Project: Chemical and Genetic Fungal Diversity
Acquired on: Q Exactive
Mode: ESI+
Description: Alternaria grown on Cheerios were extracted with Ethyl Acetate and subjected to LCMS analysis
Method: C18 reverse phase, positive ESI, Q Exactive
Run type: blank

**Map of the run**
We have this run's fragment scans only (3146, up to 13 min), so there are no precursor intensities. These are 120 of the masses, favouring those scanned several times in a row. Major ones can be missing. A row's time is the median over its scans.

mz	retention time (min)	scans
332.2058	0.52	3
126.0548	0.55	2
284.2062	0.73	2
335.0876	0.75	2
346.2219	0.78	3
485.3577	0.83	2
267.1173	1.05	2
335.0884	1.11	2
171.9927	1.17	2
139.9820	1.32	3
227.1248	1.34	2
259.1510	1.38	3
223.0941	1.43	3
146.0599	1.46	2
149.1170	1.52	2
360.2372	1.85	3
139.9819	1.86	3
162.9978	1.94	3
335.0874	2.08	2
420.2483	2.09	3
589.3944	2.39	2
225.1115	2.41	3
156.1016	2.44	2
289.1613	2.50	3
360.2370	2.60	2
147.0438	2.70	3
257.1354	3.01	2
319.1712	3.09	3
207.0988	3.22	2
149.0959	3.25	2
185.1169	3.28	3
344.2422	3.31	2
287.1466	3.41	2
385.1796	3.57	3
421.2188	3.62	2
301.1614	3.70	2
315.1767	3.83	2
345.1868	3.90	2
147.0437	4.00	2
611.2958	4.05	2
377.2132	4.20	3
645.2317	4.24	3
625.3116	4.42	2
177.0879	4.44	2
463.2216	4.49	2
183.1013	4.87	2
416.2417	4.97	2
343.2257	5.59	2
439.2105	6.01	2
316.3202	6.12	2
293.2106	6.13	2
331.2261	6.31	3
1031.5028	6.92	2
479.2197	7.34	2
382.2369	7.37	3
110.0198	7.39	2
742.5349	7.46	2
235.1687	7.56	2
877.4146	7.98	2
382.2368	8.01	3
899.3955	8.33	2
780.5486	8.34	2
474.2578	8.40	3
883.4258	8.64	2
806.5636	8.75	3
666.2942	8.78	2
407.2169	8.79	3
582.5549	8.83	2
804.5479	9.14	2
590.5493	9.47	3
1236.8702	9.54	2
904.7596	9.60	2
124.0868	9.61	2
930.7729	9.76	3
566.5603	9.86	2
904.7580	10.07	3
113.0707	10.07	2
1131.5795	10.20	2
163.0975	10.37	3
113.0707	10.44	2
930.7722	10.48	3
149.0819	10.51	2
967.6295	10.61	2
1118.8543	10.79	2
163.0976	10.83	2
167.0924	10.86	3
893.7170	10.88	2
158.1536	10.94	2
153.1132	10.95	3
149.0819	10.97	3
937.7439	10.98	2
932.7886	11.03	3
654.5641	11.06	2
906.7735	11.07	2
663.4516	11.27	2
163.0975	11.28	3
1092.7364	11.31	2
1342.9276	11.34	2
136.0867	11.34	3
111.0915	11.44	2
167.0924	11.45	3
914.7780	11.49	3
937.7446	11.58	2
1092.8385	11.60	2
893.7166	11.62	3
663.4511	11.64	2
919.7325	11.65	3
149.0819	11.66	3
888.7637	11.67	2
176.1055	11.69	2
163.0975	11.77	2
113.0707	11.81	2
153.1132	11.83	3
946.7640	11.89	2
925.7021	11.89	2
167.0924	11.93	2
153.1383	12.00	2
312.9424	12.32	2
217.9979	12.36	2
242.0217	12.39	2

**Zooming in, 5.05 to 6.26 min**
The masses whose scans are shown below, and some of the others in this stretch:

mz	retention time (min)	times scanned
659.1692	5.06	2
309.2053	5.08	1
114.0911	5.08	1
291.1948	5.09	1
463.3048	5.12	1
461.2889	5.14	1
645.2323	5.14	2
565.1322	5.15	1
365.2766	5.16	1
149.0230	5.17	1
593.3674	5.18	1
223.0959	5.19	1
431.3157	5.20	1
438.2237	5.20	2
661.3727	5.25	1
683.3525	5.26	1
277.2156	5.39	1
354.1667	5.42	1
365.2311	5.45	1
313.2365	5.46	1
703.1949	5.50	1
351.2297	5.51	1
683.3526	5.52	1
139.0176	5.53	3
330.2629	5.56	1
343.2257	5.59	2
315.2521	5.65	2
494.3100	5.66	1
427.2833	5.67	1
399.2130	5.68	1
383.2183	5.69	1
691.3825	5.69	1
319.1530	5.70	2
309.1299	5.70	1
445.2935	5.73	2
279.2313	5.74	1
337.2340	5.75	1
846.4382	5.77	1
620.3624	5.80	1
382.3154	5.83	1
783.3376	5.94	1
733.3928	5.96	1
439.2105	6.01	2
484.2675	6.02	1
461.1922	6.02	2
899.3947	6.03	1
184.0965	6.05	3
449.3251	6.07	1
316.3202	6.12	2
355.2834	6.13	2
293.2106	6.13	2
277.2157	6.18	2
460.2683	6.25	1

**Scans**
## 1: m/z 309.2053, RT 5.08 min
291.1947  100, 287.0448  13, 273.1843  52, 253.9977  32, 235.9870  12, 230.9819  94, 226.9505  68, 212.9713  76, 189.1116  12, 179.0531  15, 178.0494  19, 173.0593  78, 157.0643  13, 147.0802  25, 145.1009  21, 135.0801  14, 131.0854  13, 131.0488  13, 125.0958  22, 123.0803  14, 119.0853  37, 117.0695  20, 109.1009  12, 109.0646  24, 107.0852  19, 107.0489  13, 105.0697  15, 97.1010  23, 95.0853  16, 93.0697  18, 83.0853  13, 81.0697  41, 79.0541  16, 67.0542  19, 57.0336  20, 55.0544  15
Ion formula C18H29O4+; adduct and structure open. Estimated probability 1.00.
Assigned peaks:
55.0544 C4H7+
57.0336 C3H5O+
67.0542 C5H7+
79.0541 C6H7+
81.0697 C6H9+
83.0853 C6H11+
93.0697 C7H9+
95.0853 C7H11+
97.1010 C7H13+
105.0697 C8H9+
107.0489 C7H7O+
107.0852 C8H11+
109.0646 C7H9O+
109.1009 C8H13+
117.0695 C9H9+
119.0853 C9H11+
123.0803 C8H11O+
125.0958 C8H13O+
131.0488 C9H7O+
131.0854 C10H11+
135.0801 C9H11O+
145.1009 C11H13+
147.0802 C10H11O+
157.0643 C11H9O+
189.1116 C9H17O4+
273.1843 C18H25O2+ loss of 2 H2O
291.1947 C18H27O3+ loss of H2O

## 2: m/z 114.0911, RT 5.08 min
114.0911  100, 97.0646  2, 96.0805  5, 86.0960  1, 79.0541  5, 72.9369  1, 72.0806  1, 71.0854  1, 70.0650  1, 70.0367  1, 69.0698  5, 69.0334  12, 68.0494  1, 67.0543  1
Likely Caprolactam, OC1=NCCCCC1 (C6H11NO, [M+H]+). Estimated probability 0.75.
Candidates, with the chance of each:
Caprolactam, OC1=NCCCCC1 as [M+H]+ 75%
Aminocaproic acid, NCCCCCC(=O)O as [M+H-H2O]+ 8%
something else 17%
Assigned peaks:
67.0543 C5H7+ loss of CH5NO
68.0494 C4H6N+ loss of C2H6O
69.0334 C4H5O+ loss of C2H7N
69.0698 C5H9+ loss of CH3NO
70.0650 C4H8N+ loss of C2H4O
71.0854 C5H11+ loss of HNCO
72.0806 C4H10N+ loss of C2H2O
79.0541 C6H7+ loss of H2O + NH3
86.0960 C5H12N+ loss of CO
96.0805 C6H10N+ loss of H2O
97.0646 C6H9O+ loss of NH3
114.0911 C6H12NO+ precursor

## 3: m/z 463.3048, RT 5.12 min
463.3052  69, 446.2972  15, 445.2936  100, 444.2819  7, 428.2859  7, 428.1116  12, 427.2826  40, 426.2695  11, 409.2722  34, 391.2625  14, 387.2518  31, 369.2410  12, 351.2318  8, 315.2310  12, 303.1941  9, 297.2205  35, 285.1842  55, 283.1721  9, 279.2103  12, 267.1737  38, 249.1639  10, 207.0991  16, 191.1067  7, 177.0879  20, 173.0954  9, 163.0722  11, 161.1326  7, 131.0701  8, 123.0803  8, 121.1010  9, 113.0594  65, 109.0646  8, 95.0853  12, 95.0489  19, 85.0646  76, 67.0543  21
Ion formula C27H43O6+; adduct and structure open. Estimated probability 1.00.
Assigned peaks:
67.0543 C5H7+
85.0646 C5H9O+
95.0489 C6H7O+
95.0853 C7H11+
109.0646 C7H9O+
113.0594 C6H9O2+
121.1010 C9H13+
123.0803 C8H11O+
131.0701 C6H11O3+
161.1326 C12H17+
173.0954 C12H13O+
191.1067 C12H15O2+
249.1639 C19H21+
285.1842 C19H25O2+
297.2205 C21H29O+
303.1941 C19H27O3+
315.2310 C21H31O2+
351.2318 C24H31O2+
369.2410 C24H33O3+
387.2518 C24H35O4+ loss of C3H8O2
391.2625 C27H35O2+
409.2722 C27H37O3+ loss of 3 H2O
427.2826 C27H39O4+ loss of 2 H2O
445.2936 C27H41O5+ loss of H2O
463.3052 C27H43O6+ precursor

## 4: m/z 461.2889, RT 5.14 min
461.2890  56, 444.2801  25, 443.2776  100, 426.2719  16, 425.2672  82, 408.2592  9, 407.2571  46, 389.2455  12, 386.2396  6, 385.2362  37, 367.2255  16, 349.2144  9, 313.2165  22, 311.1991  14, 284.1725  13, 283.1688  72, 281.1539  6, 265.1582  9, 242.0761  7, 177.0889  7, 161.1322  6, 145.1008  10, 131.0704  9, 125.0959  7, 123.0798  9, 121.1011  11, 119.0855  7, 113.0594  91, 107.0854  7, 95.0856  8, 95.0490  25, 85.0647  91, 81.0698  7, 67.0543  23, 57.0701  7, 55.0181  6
Ion formula C27H41O6+; adduct and structure open. Estimated probability 1.00.
Assigned peaks:
55.0181 C3H3O+
57.0701 C4H9+
67.0543 C5H7+
81.0698 C6H9+
85.0647 C5H9O+
95.0490 C6H7O+
95.0856 C7H11+
107.0854 C8H11+
113.0594 C6H9O2+
119.0855 C9H11+
121.1011 C9H13+
123.0798 C8H11O+
125.0959 C8H13O+
131.0704 C6H11O3+
145.1008 C11H13+
161.1322 C12H17+
283.1688 C19H23O2+
311.1991 C21H27O2+
313.2165 C21H29O2+
349.2144 C24H29O2+
367.2255 C24H31O3+
385.2362 C24H33O4+ loss of C3H8O2
389.2455 C27H33O2+
407.2571 C27H35O3+ loss of 3 H2O
425.2672 C27H37O4+ loss of 2 H2O
443.2776 C27H39O5+ loss of H2O
461.2890 C27H41O6+ precursor

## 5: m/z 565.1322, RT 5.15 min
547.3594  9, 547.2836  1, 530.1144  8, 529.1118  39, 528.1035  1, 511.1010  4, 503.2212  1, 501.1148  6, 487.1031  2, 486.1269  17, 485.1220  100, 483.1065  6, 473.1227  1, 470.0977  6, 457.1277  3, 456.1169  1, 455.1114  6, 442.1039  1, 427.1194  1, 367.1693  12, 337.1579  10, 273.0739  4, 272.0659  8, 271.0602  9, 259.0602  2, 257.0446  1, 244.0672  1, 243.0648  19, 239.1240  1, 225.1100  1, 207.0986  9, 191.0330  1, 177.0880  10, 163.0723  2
C29H25O12+; most likely C29H24O12 as [M+H]+. No structure assigned. Estimated probability 0.97.
Candidates for C29H24O12 [M+H]+, with the chance of each:
COc1cc(O)c(C(=O)O)c(-c2c(C)cc(O)c(O)c2-c2c(O)c(O)cc(C)c2-c2cc(O)cc(O)c2C(=O)O)c1 (in silico) 13%
something else 87%
Assigned peaks:
243.0648 C14H11O4+
271.0602 C15H11O5+
337.1579 C25H21O+
455.1114 C27H19O7+
483.1065 C28H19O8+
485.1220 C28H21O8+ loss of CH4O4
511.1010 C29H19O9+ loss of 3 H2O
529.1118 C29H21O10+ loss of 2 H2O

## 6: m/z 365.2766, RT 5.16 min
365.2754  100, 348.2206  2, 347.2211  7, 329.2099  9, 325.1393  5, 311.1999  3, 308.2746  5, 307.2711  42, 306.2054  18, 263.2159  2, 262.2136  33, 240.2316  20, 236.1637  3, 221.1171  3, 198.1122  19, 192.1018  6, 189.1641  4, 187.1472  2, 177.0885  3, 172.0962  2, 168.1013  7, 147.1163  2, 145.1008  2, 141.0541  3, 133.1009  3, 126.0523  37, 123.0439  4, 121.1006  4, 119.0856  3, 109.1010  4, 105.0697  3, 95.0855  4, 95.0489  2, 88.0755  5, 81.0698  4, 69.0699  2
Likely Lauramidopropyl betaine, CCCCCCCCCCCC(=O)NCCC[N+](C)(C)CC(=O)[O-] or a close isomer (C19H38N2O3, [M+Na]+). Estimated probability 0.79.
Assigned peaks:
69.0699 C5H9+
81.0698 C6H9+
88.0755 C4H10NO+
95.0489 C6H7O+
95.0855 C7H11+
105.0697 C8H9+
109.1010 C8H13+
119.0856 C9H11+
121.1006 C9H13+
123.0439 C7H7O2+
126.0523 C4H9NNaO2+
133.1009 C10H13+
141.0541 C7H9O3+
145.1008 C11H13+
147.1163 C11H15+
168.1013 C9H14NO2+
172.0962 C8H14NO3+
177.0885 C9H14NaO2+
187.1472 C14H19+
189.1641 C14H21+
198.1122 C10H16NO3+
240.2316 C15H30NO+
262.2136 C15H29NNaO+
307.2711 C17H36N2NaO+ loss of C2H2O2
365.2754 C19H38N2NaO3+ precursor

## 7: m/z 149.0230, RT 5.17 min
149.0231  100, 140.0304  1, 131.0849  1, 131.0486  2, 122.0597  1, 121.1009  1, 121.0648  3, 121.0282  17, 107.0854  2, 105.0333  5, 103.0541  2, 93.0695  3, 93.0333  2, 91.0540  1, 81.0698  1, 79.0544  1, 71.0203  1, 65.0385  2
Ion formula C8H5O3+; adduct and structure open. May be an in-source fragment. Estimated probability 1.00.
Assigned peaks:
65.0385 C5H5+ loss of C3O3
93.0333 C6H5O+ loss of C2O2
105.0333 C7H5O+ loss of CO2
121.0282 C7H5O2+ loss of CO
149.0231 C8H5O3+ precursor

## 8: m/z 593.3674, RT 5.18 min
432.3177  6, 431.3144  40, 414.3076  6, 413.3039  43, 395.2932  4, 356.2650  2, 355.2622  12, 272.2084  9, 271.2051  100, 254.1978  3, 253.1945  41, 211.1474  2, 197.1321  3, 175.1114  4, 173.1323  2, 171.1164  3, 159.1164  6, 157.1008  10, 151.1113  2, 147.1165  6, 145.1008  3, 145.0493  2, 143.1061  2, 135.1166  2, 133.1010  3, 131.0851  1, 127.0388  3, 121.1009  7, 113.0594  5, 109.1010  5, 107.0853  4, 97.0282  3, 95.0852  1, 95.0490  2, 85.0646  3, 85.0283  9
C33H53O9+; most likely C33H52O9 as [M+H]+. No structure assigned. Estimated probability 0.94.
Assigned peaks:
85.0283 C4H5O2+
107.0853 C8H11+
109.1010 C8H13+
113.0594 C6H9O2+
121.1009 C9H13+
147.1165 C11H15+
157.1008 C12H13+
159.1164 C12H15+
175.1114 C12H15O+
253.1945 C19H25+
271.2051 C19H27O+
355.2622 C24H35O2+
413.3039 C27H41O3+
431.3144 C27H43O4+

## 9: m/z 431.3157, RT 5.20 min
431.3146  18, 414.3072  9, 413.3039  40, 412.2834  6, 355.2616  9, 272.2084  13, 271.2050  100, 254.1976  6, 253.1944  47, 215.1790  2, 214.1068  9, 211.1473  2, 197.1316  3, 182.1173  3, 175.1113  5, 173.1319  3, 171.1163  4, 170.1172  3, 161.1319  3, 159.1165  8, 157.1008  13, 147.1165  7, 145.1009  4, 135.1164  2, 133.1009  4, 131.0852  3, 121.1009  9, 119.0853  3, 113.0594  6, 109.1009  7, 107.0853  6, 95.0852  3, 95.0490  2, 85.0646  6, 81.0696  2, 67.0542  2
C27H43O4+; most likely C27H42O4 as [M+H]+. No structure assigned. Estimated probability 0.99.
Assigned peaks:
85.0646 C5H9O+
107.0853 C8H11+
109.1009 C8H13+
113.0594 C6H9O2+
121.1009 C9H13+
147.1165 C11H15+
157.1008 C12H13+
159.1165 C12H15+
171.1163 C13H15+
175.1113 C12H15O+
253.1944 C19H25+
271.2050 C19H27O+
355.2616 C24H35O2+ loss of C3H8O2
413.3039 C27H41O3+ loss of H2O
431.3146 C27H43O4+ precursor

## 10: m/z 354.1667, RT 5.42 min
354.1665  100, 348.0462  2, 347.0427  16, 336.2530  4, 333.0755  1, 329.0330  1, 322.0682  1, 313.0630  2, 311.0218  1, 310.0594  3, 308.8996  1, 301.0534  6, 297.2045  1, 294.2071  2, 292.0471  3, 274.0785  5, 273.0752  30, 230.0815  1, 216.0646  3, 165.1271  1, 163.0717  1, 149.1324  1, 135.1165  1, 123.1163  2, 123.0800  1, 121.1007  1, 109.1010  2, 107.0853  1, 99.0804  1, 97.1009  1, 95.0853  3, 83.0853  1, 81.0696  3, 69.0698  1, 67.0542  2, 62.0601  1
Best ion formula, uncertain: C19H25NNaO4+.

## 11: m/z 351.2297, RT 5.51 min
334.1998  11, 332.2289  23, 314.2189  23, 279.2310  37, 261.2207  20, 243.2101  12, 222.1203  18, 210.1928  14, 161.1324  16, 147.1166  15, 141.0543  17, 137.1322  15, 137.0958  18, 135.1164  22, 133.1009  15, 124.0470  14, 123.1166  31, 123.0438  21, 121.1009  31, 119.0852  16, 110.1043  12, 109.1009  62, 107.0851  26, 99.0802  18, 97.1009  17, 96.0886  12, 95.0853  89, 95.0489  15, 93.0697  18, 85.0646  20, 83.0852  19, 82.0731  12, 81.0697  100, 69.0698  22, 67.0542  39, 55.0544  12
Low-mass fragments fit 161.1324 C12H17+, 147.1166 C11H15+, 141.0543 C7H9O3+, 137.1322 C10H17+, 137.0958 C9H13O+, 135.1164 C10H15+, 133.1009 C10H13+, 123.1166 C9H15+, 123.0438 C7H7O2+, 121.1009 C9H13+, 119.0852 C9H11+, 109.1009 C8H13+, 107.0851 C8H11+, 99.0802 C6H11O+, 97.1009 C7H13+, 95.0853 C7H11+, 95.0489 C6H7O+, 93.0697 C7H9+, 85.0646 C5H9O+, 83.0852 C6H11+, 81.0697 C6H9+, 69.0698 C5H9+, 67.0542 C5H7+, 55.0544 C4H7+. No formula scored well. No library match.

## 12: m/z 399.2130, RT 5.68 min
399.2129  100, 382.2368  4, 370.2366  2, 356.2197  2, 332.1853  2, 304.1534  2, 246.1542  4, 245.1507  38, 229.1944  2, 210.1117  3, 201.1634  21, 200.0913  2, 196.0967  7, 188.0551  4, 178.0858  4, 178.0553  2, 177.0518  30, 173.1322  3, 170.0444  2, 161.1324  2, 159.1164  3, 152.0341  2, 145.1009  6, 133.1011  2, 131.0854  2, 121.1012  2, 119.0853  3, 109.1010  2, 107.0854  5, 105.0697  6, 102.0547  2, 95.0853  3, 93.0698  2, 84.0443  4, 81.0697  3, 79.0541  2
C22H32NaO5+; most likely C22H32O5 as [M+Na]+. No structure assigned. This scan alone may not settle the call. Estimated probability 0.86.
Assigned peaks:
79.0541 C6H7+
81.0697 C6H9+
93.0698 C7H9+
95.0853 C7H11+
105.0697 C8H9+
107.0854 C8H11+
109.1010 C8H13+
119.0853 C9H11+
121.1012 C9H13+
131.0854 C10H11+
133.1011 C10H13+
145.1009 C11H13+
159.1164 C12H15+
161.1324 C12H17+
173.1322 C13H17+
177.0518 C8H10NaO3+
201.1634 C15H21+
229.1944 C17H25+
245.1507 C14H22NaO2+
399.2129 C22H32NaO5+ precursor

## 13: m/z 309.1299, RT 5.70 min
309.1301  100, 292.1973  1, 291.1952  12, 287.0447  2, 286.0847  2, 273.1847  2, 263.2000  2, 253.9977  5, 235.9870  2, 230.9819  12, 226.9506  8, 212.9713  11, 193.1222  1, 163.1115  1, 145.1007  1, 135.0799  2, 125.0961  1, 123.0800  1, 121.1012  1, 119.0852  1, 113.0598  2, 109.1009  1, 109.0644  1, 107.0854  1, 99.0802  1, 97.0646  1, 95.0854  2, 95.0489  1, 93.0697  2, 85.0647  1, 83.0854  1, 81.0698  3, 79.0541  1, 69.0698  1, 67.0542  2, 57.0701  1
Best ion formula, uncertain: C14H22NaO6+. Another ion of the same compound would help confirm this.

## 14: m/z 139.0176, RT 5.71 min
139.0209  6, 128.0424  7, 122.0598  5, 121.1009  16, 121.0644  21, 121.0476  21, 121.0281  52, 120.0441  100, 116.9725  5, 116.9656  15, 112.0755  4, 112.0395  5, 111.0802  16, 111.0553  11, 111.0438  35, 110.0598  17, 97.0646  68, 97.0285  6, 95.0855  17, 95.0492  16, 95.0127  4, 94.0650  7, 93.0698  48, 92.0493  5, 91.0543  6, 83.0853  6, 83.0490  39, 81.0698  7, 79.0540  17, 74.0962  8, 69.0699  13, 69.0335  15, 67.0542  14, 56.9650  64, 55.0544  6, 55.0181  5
Reads as calcium adduct ion (CaC4H7N2O+). This scan alone may not settle the call. Estimated probability 0.77.

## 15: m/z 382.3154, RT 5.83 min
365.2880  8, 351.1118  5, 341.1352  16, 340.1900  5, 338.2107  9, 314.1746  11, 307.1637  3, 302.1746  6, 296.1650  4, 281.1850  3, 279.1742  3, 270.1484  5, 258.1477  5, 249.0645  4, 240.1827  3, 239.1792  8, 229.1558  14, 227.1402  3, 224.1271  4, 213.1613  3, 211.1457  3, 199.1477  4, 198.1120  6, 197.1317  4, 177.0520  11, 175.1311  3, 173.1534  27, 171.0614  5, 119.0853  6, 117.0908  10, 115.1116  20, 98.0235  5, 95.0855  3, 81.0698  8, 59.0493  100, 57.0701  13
Low-mass fragments fit 173.1534 C10H21O2+, 119.0853 C9H11+, 117.0908 C6H13O2+, 115.1116 C7H15O+, 98.0235 C4H4NO2+, 81.0698 C6H9+, 59.0493 C3H7O+, 57.0701 C4H9+. No formula scored well. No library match.

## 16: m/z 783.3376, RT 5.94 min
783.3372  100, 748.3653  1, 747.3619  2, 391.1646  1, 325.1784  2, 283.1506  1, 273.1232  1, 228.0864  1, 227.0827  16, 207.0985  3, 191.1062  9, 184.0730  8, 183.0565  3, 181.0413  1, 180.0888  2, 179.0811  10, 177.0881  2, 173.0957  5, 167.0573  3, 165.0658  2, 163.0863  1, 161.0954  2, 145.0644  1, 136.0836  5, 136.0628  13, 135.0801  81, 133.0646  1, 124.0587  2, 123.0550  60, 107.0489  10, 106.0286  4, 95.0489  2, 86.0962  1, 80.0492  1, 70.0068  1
Low-mass fragments fit 135.0801 C9H11O+, 123.0550 C6H7N2O+, 107.0489 C7H7O+. No formula scored well. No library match.

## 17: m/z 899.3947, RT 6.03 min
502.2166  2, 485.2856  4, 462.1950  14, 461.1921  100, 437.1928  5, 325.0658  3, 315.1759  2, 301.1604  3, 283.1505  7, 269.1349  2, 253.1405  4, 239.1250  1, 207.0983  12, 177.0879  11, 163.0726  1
Best ion formula, uncertain: C52H60NaO12+. Estimated probability 0.88.
Assigned peaks:
177.0879 C9H14NaO2+
207.0983 C10H16NaO3+
253.1405 C12H22NaO4+
283.1505 C13H24NaO5+
437.1928 C24H30NaO6+
461.1921 C26H30NaO6+
485.2856 C27H42NaO6+

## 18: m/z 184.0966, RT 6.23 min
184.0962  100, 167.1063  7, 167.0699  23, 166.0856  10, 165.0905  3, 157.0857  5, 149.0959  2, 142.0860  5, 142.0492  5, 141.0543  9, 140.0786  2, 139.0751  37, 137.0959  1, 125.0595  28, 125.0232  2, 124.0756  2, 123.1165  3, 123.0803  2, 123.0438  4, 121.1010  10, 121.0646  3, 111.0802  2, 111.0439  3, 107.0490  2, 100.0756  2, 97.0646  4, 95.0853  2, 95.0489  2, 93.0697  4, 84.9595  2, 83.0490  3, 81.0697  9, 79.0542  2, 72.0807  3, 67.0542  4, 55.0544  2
C9H14NO3+; most likely C9H13NO3 as [M+H]+. No structure assigned. Estimated probability 0.93.
Candidates for C9H13NO3 [M+H]+, with the chance of each:
3-Aipta, CC(=O)C1=C(O)C(C(C)C)NC1=O 20%
something else 80%
Assigned peaks:
55.0544 C4H7+
67.0542 C5H7+
72.0807 C4H10N+
79.0542 C6H7+
81.0697 C6H9+
83.0490 C5H7O+
93.0697 C7H9+ loss of C2H5NO3
95.0489 C6H7O+ loss of C3H7NO2
95.0853 C7H11+ loss of C2H3NO3
97.0646 C6H9O+ loss of C3H5NO2
100.0756 C5H10NO+ loss of C4H4O2
107.0490 C7H7O+ loss of C2H7NO2
111.0439 C6H7O2+ loss of C3H7NO
111.0802 C7H11O+ loss of C2H3NO2
121.0646 C8H9O+ loss of CH5NO2
123.0438 C7H7O2+ loss of C2H7NO
123.0803 C8H11O+ loss of CH3NO2
124.0756 C7H10NO+ loss of C2H4O2
125.0232 C6H5O3+ loss of C3H9N
125.0595 C7H9O2+ loss of C2H5NO
139.0751 C8H11O2+ loss of CH3NO
141.0543 C7H9O3+ loss of C2H5N
142.0492 C6H8NO3+ loss of C3H6
142.0860 C7H12NO2+ loss of C2H2O
157.0857 C8H13O3+ loss of HCN
166.0856 C9H12NO2+ loss of H2O
167.0699 C9H11O3+ loss of NH3
184.0962 C9H14NO3+ precursor

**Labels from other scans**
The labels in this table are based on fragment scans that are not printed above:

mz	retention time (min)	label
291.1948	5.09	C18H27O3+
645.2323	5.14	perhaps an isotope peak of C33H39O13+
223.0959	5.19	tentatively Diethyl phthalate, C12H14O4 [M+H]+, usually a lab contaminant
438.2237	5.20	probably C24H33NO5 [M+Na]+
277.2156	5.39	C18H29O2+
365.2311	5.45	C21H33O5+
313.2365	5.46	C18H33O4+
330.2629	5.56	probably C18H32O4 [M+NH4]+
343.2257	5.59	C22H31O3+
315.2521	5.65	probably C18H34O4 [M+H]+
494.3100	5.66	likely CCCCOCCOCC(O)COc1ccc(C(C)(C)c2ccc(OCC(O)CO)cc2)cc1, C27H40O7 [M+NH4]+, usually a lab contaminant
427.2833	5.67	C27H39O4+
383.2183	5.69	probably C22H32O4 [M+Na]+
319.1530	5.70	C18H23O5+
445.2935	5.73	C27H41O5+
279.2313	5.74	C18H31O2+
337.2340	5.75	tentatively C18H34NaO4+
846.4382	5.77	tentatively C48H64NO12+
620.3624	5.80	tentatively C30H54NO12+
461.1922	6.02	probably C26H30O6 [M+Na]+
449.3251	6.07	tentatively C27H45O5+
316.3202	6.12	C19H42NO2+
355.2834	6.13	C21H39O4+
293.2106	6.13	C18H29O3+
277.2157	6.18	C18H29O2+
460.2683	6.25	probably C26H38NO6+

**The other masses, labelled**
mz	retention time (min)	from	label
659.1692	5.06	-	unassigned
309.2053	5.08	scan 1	C18H29O4+
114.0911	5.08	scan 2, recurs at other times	likely Caprolactam, C6H11NO [M+H]+, usually a lab contaminant (perhaps background, or a peak's tail)
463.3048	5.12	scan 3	C27H43O6+
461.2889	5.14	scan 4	C27H41O6+
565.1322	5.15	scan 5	probably C29H24O12 [M+H]+
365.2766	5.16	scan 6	likely Lauramidopropyl betaine or an isomer, C19H38N2O3 [M+Na]+, usually a lab contaminant
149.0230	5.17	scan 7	C8H5O3+
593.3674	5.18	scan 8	probably C33H52O9 [M+H]+
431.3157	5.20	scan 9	probably C27H42O4 [M+H]+
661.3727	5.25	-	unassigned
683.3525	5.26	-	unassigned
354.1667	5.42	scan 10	tentatively C19H25NNaO4+
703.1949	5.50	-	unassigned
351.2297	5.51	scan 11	unassigned
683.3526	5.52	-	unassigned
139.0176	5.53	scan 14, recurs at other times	probably a calcium adduct ion (perhaps background, or a peak's tail)
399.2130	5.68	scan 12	probably C22H32O5 [M+Na]+
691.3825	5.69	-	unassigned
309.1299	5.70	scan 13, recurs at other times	tentatively C14H22NaO6+ (perhaps background, or a peak's tail)
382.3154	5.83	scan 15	unassigned
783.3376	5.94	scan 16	unassigned
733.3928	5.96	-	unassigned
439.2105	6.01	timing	probably [M+H]+ of the molecule that gives 461.1922 (C26H30O6)
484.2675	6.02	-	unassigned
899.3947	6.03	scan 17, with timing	probably [2M+Na]+ of the molecule that gives 461.1922 (C26H30O6)
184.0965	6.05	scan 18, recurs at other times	probably C9H13NO3 [M+H]+ (perhaps background, or a peak's tail)

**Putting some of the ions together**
- At 6.02 min, 3 masses probably come from one molecule, C26H30O6: 461.1922 [M+Na]+, 439.2105 [M+H]+ and 899.3947 [2M+Na]+.